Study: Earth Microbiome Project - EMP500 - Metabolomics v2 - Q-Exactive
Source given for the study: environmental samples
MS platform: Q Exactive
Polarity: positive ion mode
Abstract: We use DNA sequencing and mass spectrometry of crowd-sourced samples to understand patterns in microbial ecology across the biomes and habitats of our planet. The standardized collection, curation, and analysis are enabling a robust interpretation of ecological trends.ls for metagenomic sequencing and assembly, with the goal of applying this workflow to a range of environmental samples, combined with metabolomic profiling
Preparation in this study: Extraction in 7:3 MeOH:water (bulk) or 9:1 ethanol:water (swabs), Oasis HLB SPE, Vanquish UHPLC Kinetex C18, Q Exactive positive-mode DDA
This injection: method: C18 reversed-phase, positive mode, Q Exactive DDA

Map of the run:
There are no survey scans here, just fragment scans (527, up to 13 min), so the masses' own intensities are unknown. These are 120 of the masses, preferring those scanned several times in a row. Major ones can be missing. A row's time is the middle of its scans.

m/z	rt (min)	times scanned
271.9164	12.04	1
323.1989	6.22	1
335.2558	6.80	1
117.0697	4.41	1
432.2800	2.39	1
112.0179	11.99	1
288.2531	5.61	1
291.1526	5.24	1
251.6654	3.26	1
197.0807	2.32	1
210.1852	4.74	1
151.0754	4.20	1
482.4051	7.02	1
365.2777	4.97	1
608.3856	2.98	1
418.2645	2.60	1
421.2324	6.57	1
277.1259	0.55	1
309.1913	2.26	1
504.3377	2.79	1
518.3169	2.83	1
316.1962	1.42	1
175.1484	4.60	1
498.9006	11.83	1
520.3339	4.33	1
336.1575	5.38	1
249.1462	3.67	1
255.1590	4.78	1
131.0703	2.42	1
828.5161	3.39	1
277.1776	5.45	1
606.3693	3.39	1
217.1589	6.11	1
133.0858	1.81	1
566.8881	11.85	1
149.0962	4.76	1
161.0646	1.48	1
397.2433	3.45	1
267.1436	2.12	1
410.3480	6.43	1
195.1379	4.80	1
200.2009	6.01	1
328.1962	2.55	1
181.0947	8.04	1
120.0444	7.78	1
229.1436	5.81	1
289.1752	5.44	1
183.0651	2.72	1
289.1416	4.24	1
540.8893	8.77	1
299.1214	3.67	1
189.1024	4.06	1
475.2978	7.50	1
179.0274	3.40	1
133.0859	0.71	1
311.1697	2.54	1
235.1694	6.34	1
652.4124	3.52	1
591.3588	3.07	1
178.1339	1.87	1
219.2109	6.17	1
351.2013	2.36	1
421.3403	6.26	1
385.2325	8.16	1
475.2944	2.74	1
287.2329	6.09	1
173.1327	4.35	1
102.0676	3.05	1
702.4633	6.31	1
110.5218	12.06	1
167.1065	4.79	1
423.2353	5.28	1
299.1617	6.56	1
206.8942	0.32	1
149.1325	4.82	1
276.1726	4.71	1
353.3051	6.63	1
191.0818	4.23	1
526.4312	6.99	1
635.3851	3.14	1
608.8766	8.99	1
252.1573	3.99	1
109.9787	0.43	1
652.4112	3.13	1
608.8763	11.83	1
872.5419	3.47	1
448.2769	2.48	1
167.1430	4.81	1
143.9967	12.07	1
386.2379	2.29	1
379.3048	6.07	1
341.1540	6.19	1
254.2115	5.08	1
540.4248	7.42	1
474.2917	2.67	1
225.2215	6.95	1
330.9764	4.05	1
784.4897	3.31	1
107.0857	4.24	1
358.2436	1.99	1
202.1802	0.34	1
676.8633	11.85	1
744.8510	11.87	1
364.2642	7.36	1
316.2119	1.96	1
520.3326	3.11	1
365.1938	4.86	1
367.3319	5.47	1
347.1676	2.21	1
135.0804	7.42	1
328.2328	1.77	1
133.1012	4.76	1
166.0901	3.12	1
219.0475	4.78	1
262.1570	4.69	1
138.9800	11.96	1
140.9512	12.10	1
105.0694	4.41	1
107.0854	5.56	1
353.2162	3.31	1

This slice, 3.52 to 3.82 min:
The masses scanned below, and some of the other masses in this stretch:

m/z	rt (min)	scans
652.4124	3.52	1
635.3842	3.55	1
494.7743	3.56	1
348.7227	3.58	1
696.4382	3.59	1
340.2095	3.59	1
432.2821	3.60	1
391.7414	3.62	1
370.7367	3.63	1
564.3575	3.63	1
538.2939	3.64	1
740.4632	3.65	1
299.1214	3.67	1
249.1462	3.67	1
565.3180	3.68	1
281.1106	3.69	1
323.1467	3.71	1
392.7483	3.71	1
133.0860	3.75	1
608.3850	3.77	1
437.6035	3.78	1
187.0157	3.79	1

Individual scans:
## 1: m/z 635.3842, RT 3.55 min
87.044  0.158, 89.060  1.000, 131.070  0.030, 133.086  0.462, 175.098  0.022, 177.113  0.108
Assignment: Likely HO-PEG14-OH, OCCOCCOCCOCCOCCOCCOCCOCCOCCOCCOCCOCCOCCOCCO (C28H58O15, [M+H]+). Estimated probability 0.83.
Candidates for C28H58O15 [M+H]+, with the chance of each:
- HO-PEG14-OH, OCCOCCOCCOCCOCCOCCOCCOCCOCCOCCOCCOCCOCCOCCO 83%
- something else 17%
Fragment ions:
- 87.044: C4H7O2+
- 89.060: C4H9O2+ (piece *CCOCCO)
- 133.086: C6H13O3+ (piece *CCOCCOCCO)
- 177.113: C8H17O4+ (piece *CCOCCOCCOCCO)

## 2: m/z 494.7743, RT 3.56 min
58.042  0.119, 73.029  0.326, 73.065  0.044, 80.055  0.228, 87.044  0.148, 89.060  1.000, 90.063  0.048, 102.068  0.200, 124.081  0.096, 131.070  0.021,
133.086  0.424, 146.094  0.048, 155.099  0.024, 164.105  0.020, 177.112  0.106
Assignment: Fragments with one fitting formula: 133.086 C6H13O3+, 89.060 C4H9O2+, 87.044 C4H7O2+, 73.029 C3H5O2+. Commonly read as 133.086 (polyethylene glycol unit), 89.060 (polyethylene glycol unit), though other structures fit. No formula scored well. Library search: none.

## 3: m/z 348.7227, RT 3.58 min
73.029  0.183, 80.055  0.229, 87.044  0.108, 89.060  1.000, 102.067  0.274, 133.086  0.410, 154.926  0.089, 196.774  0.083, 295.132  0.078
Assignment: Fragments with one fitting formula: 133.086 C6H13O3+, 89.060 C4H9O2+, 87.044 C4H7O2+, 73.029 C3H5O2+. Commonly read as 133.086 (polyethylene glycol unit), 89.060 (polyethylene glycol unit), though other structures fit. No formula scored well. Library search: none.

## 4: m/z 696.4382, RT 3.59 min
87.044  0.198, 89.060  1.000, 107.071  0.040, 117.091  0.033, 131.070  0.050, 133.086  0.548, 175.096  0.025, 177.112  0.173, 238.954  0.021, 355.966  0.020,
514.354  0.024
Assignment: Likely HO-PEG15-OH, OCCOCCOCCOCCOCCOCCOCCOCCOCCOCCOCCOCCOCCOCCOCCO (C30H62O16, [M+NH4]+). Estimated probability 0.89.
Candidates for C30H62O16 [M+NH4]+, with the chance of each:
- HO-PEG15-OH, OCCOCCOCCOCCOCCOCCOCCOCCOCCOCCOCCOCCOCCOCCOCCO 89%
- something else 11%
Fragment ions:
- 87.044: C4H7O2+
- 89.060: C4H9O2+ (piece *CCOCCO)
- 131.070: C6H11O3+
- 133.086: C6H13O3+ (piece *CCOCCOCCO)
- 177.112: C8H17O4+ (piece *CCOCCOCCOCCO)

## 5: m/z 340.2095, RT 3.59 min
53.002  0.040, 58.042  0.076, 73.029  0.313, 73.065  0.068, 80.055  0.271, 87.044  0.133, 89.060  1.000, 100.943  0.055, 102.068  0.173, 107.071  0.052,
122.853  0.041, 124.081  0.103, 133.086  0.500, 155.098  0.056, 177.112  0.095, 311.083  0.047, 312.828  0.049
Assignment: Tentative composition C16H31NNaO5+. This ion alone may not settle the call. Estimated probability 0.68.
Fragment ions:
- 73.029: C3H5O2+
- 73.065: C4H9O+
- 87.044: C4H7O2+
- 89.060: C4H9O2+
- 107.071: C4H11O3+
- 133.086: C6H13O3+
- 177.112: C8H17O4+

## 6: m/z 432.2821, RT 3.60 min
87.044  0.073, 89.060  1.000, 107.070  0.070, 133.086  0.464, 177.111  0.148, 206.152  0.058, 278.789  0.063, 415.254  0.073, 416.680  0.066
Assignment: Likely Nonaethylene glycol, OCCOCCOCCOCCOCCOCCOCCOCCOCCO (C18H38O10, [M+NH4]+). Estimated probability 0.86. Class: Organooxygen compounds.
Candidates for C18H38O10 [M+NH4]+, with the chance of each:
- Nonaethylene glycol, OCCOCCOCCOCCOCCOCCOCCOCCOCCO 86%
- something else 14%
Fragment ions:
- 87.044: C4H7O2+
- 89.060: C4H9O2+ (piece *CCOCCO)
- 107.070: C4H11O3+ (piece *OCCOCCO)
- 133.086: C6H13O3+ (piece *CCOCCOCCO)
- 415.254: C18H39O10+ loss of NH3

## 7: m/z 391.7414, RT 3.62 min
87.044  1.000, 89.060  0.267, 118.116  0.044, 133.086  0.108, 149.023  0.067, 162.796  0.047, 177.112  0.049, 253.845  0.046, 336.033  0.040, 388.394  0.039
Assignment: Fragments with one fitting formula: 133.086 C6H13O3+, 89.060 C4H9O2+, 87.044 C4H7O2+. Commonly read as 89.060 (polyethylene glycol unit), though other structures fit. No formula scored well. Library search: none.

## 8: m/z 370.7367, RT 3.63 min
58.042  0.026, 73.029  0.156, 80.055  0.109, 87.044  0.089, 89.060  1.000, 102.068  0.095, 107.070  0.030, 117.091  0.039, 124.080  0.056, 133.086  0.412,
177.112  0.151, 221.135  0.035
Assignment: Fragments with one fitting formula: 133.086 C6H13O3+, 89.060 C4H9O2+, 87.044 C4H7O2+, 73.029 C3H5O2+. Commonly read as 133.086 (polyethylene glycol unit), 89.060 (polyethylene glycol unit), though other structures fit. No formula scored well. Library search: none.

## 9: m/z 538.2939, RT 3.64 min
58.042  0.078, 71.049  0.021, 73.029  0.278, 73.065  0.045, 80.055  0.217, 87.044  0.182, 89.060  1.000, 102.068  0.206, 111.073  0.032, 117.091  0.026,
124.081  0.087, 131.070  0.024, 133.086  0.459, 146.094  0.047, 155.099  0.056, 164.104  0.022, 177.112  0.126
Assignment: Fragments with one fitting formula: 133.086 C6H13O3+, 89.060 C4H9O2+, 87.044 C4H7O2+, 73.029 C3H5O2+. Commonly read as 133.086 (polyethylene glycol unit), 89.060 (polyethylene glycol unit), though other structures fit. No formula scored well. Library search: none.

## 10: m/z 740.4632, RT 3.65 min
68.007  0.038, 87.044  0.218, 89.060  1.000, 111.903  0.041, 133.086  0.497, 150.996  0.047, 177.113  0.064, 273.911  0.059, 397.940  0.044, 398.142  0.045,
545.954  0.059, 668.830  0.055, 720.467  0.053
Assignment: Likely HO-PEG16-OH, OCCOCCOCCOCCOCCOCCOCCOCCOCCOCCOCCOCCOCCOCCOCCOCCO (C32H66O17, [M+NH4]+). Estimated probability 0.81.
Candidates for C32H66O17 [M+NH4]+, with the chance of each:
- HO-PEG16-OH, OCCOCCOCCOCCOCCOCCOCCOCCOCCOCCOCCOCCOCCOCCOCCOCCO 81%
- something else 19%
Fragment ions:
- 87.044: C4H7O2+
- 89.060: C4H9O2+ (piece *CCOCCO)
- 133.086: C6H13O3+ (piece *CCOCCOCCO)
- 177.113: C8H17O4+ (piece *CCOCCOCCOCCO)

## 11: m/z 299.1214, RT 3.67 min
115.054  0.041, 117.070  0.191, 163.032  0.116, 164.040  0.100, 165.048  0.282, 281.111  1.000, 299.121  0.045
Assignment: Tentatively Cc1ccc2nc(SCC(C)(O)c3ccccc3)[nH]c2c1 (C17H18N2OS, [M+H]+). Estimated probability 0.62.
Candidates for C17H18N2OS [M+H]+, with the chance of each:
- Cc1ccc2nc(SCC(C)(O)c3ccccc3)[nH]c2c1 62%
- something else 38%
Fragment ions:
- 115.054: C9H7+
- 117.070: C9H9+
- 163.032: C8H7N2S+
- 164.040: C8H8N2S+•
- 165.048: C8H9N2S+
- 281.111: C17H17N2S+ loss of H2O
- 299.121: C17H19N2OS+ (precursor)

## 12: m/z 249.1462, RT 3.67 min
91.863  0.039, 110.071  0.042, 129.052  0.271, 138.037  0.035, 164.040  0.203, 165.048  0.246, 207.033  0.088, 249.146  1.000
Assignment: Tentative composition C13H22NaO3+.

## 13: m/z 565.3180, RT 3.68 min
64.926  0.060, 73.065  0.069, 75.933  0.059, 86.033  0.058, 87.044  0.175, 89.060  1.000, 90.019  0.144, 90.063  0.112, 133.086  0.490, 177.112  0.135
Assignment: Fragments with one fitting formula: 133.086 C6H13O3+, 89.060 C4H9O2+, 87.044 C4H7O2+, 73.065 C4H9O+. Commonly read as 133.086 (polyethylene glycol unit), 89.060 (polyethylene glycol unit), though other structures fit. Ranked ion formulas (unconfirmed): C22H49N2O14+, score 0.09. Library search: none.

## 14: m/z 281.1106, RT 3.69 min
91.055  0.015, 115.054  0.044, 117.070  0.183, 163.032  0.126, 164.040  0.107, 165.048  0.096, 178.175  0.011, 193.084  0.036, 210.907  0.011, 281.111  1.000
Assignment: Comes out with scan 11, and together they fit one molecule, C17H18N2OS, as [M+H]+ there and [M+H-H2O]+ here. The ion is then C17H17N2S+.
Fragment ions:
- 91.055: C7H7+
- 115.054: C9H7+
- 117.070: C9H9+
- 163.032: C8H7N2S+
- 164.040: C8H8N2S+•
- 165.048: C8H9N2S+
- 281.111: C17H17N2S+ (precursor)

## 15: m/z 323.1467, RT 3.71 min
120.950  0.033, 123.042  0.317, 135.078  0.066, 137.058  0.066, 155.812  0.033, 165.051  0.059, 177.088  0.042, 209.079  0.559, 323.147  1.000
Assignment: Ion C15H24NaO6+, likely [M+Na]+ of C15H24O6; structure open. Estimated probability 0.80.
Fragment ions:
- 123.042: C5H8NaO2+
- 135.078: C7H12NaO+
- 137.058: C6H10NaO2+
- 165.051: C7H10NaO3+
- 177.088: C9H14NaO2+
- 209.079: C9H14NaO4+
- 323.147: C15H24NaO6+ (precursor)

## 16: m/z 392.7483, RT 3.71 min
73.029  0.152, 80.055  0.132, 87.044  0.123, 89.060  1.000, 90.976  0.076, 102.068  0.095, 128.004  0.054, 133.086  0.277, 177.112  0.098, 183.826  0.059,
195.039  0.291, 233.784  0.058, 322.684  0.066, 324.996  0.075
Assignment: Fragments with one fitting formula: 133.086 C6H13O3+, 89.060 C4H9O2+, 87.044 C4H7O2+, 73.029 C3H5O2+. Commonly read as 133.086 (polyethylene glycol unit), 89.060 (polyethylene glycol unit), though other structures fit. No formula scored well. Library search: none.

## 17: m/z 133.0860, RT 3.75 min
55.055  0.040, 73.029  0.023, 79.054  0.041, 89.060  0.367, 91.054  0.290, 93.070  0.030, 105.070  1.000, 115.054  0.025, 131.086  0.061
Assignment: The ion is C6H13O3+.

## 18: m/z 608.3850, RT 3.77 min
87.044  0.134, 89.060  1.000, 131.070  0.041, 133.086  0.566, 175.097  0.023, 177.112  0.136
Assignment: Best structure, with high confidence: HO-PEG13-OH, OCCOCCOCCOCCOCCOCCOCCOCCOCCOCCOCCOCCOCCO (C26H54O14, [M+NH4]+). Estimated probability 0.97. Class: Organooxygen compounds.
Candidates for C26H54O14 [M+NH4]+, with the chance of each:
- HO-PEG13-OH, OCCOCCOCCOCCOCCOCCOCCOCCOCCOCCOCCOCCOCCO 97%
- something else 3%
Fragment ions:
- 87.044: C4H7O2+
- 89.060: C4H9O2+ (piece *CCOCCO)
- 131.070: C6H11O3+
- 133.086: C6H13O3+ (piece *CCOCCOCCO)
- 177.112: C8H17O4+ (piece *CCOCCOCCOCCO)

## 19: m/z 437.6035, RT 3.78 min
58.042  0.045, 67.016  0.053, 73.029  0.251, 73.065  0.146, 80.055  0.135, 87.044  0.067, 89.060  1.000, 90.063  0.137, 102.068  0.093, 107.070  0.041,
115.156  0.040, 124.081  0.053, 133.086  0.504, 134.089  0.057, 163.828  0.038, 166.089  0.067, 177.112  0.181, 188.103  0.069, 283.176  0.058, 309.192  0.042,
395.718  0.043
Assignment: Fragments with one fitting formula: 133.086 C6H13O3+, 89.060 C4H9O2+, 87.044 C4H7O2+, 73.065 C4H9O+, 73.029 C3H5O2+. Commonly read as 133.086 (polyethylene glycol unit), 89.060 (polyethylene glycol unit), though other structures fit. No formula scored well. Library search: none.

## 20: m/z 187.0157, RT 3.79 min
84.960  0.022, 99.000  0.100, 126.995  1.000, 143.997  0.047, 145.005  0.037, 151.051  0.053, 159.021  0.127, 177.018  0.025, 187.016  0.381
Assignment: Ion C8H8ClO3+, likely [M+H]+ of C8H7ClO3; structure open. Estimated probability 0.84.
Candidates for C8H7ClO3 [M+H]+, with the chance of each:
- 3-chloro-4-hydroxy-5-methoxybenzaldehyde, COc1cc(C=O)cc(Cl)c1O 18%
- something else 82%
Fragment ions:
- 99.000: C5H4Cl+ loss of C3H4O3
- 126.995: C6H4ClO+ loss of C2H4O2
- 159.021: C7H8ClO2+ loss of CO
- 187.016: C8H8ClO3+ (precursor)

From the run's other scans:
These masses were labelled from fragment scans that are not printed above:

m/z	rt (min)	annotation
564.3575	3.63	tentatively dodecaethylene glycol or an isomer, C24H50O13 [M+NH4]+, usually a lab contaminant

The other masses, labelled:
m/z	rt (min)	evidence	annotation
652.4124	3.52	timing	probably [M+NH4]+ of the molecule that gives 635.3842 (likely HO-PEG14-OH), usually a lab contaminant
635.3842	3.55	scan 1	likely HO-PEG14-OH, C28H58O15 [M+H]+, usually a lab contaminant
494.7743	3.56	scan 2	not assigned
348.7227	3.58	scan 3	not assigned
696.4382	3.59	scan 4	likely HO-PEG15-OH, C30H62O16 [M+NH4]+, usually a lab contaminant
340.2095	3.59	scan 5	tentatively C16H31NNaO5+
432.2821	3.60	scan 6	likely Nonaethylene glycol, C18H38O10 [M+NH4]+, usually a lab contaminant
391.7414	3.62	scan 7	not assigned
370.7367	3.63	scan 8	not assigned
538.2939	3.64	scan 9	not assigned
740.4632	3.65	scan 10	likely HO-PEG16-OH, C32H66O17 [M+NH4]+, usually a lab contaminant
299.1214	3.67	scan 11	tentatively Cc1ccc2nc(SCC(C)(O)c3ccccc3)[nH]c2c1, C17H18N2OS [M+H]+
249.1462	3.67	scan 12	tentatively C13H22NaO3+
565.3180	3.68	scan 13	not assigned
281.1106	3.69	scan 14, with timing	probably [M+H-H2O]+ of the molecule that gives 299.1214 (tentatively Cc1ccc2nc(SCC(C)(O)c3ccccc3)[nH]c2c1)
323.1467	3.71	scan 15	probably C15H24O6 [M+Na]+
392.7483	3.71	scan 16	not assigned
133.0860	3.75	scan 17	probably C6H13O3+
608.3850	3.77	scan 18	HO-PEG13-OH, C26H54O14 [M+NH4]+, usually a lab contaminant
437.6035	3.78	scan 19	not assigned
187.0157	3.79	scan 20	probably C8H7ClO3 [M+H]+

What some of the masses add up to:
- At 3.55 min, 2 masses probably come from one molecule, likely HO-PEG14-OH (C28H58O15), usually a lab contaminant: 635.3842 [M+H]+ and 652.4124 [M+NH4]+.
- At 3.67 min, 2 masses probably come from one molecule, tentatively Cc1ccc2nc(SCC(C)(O)c3ccccc3)[nH]c2c1 (C17H18N2OS): 299.1214 [M+H]+ and 281.1106 [M+H-H2O]+.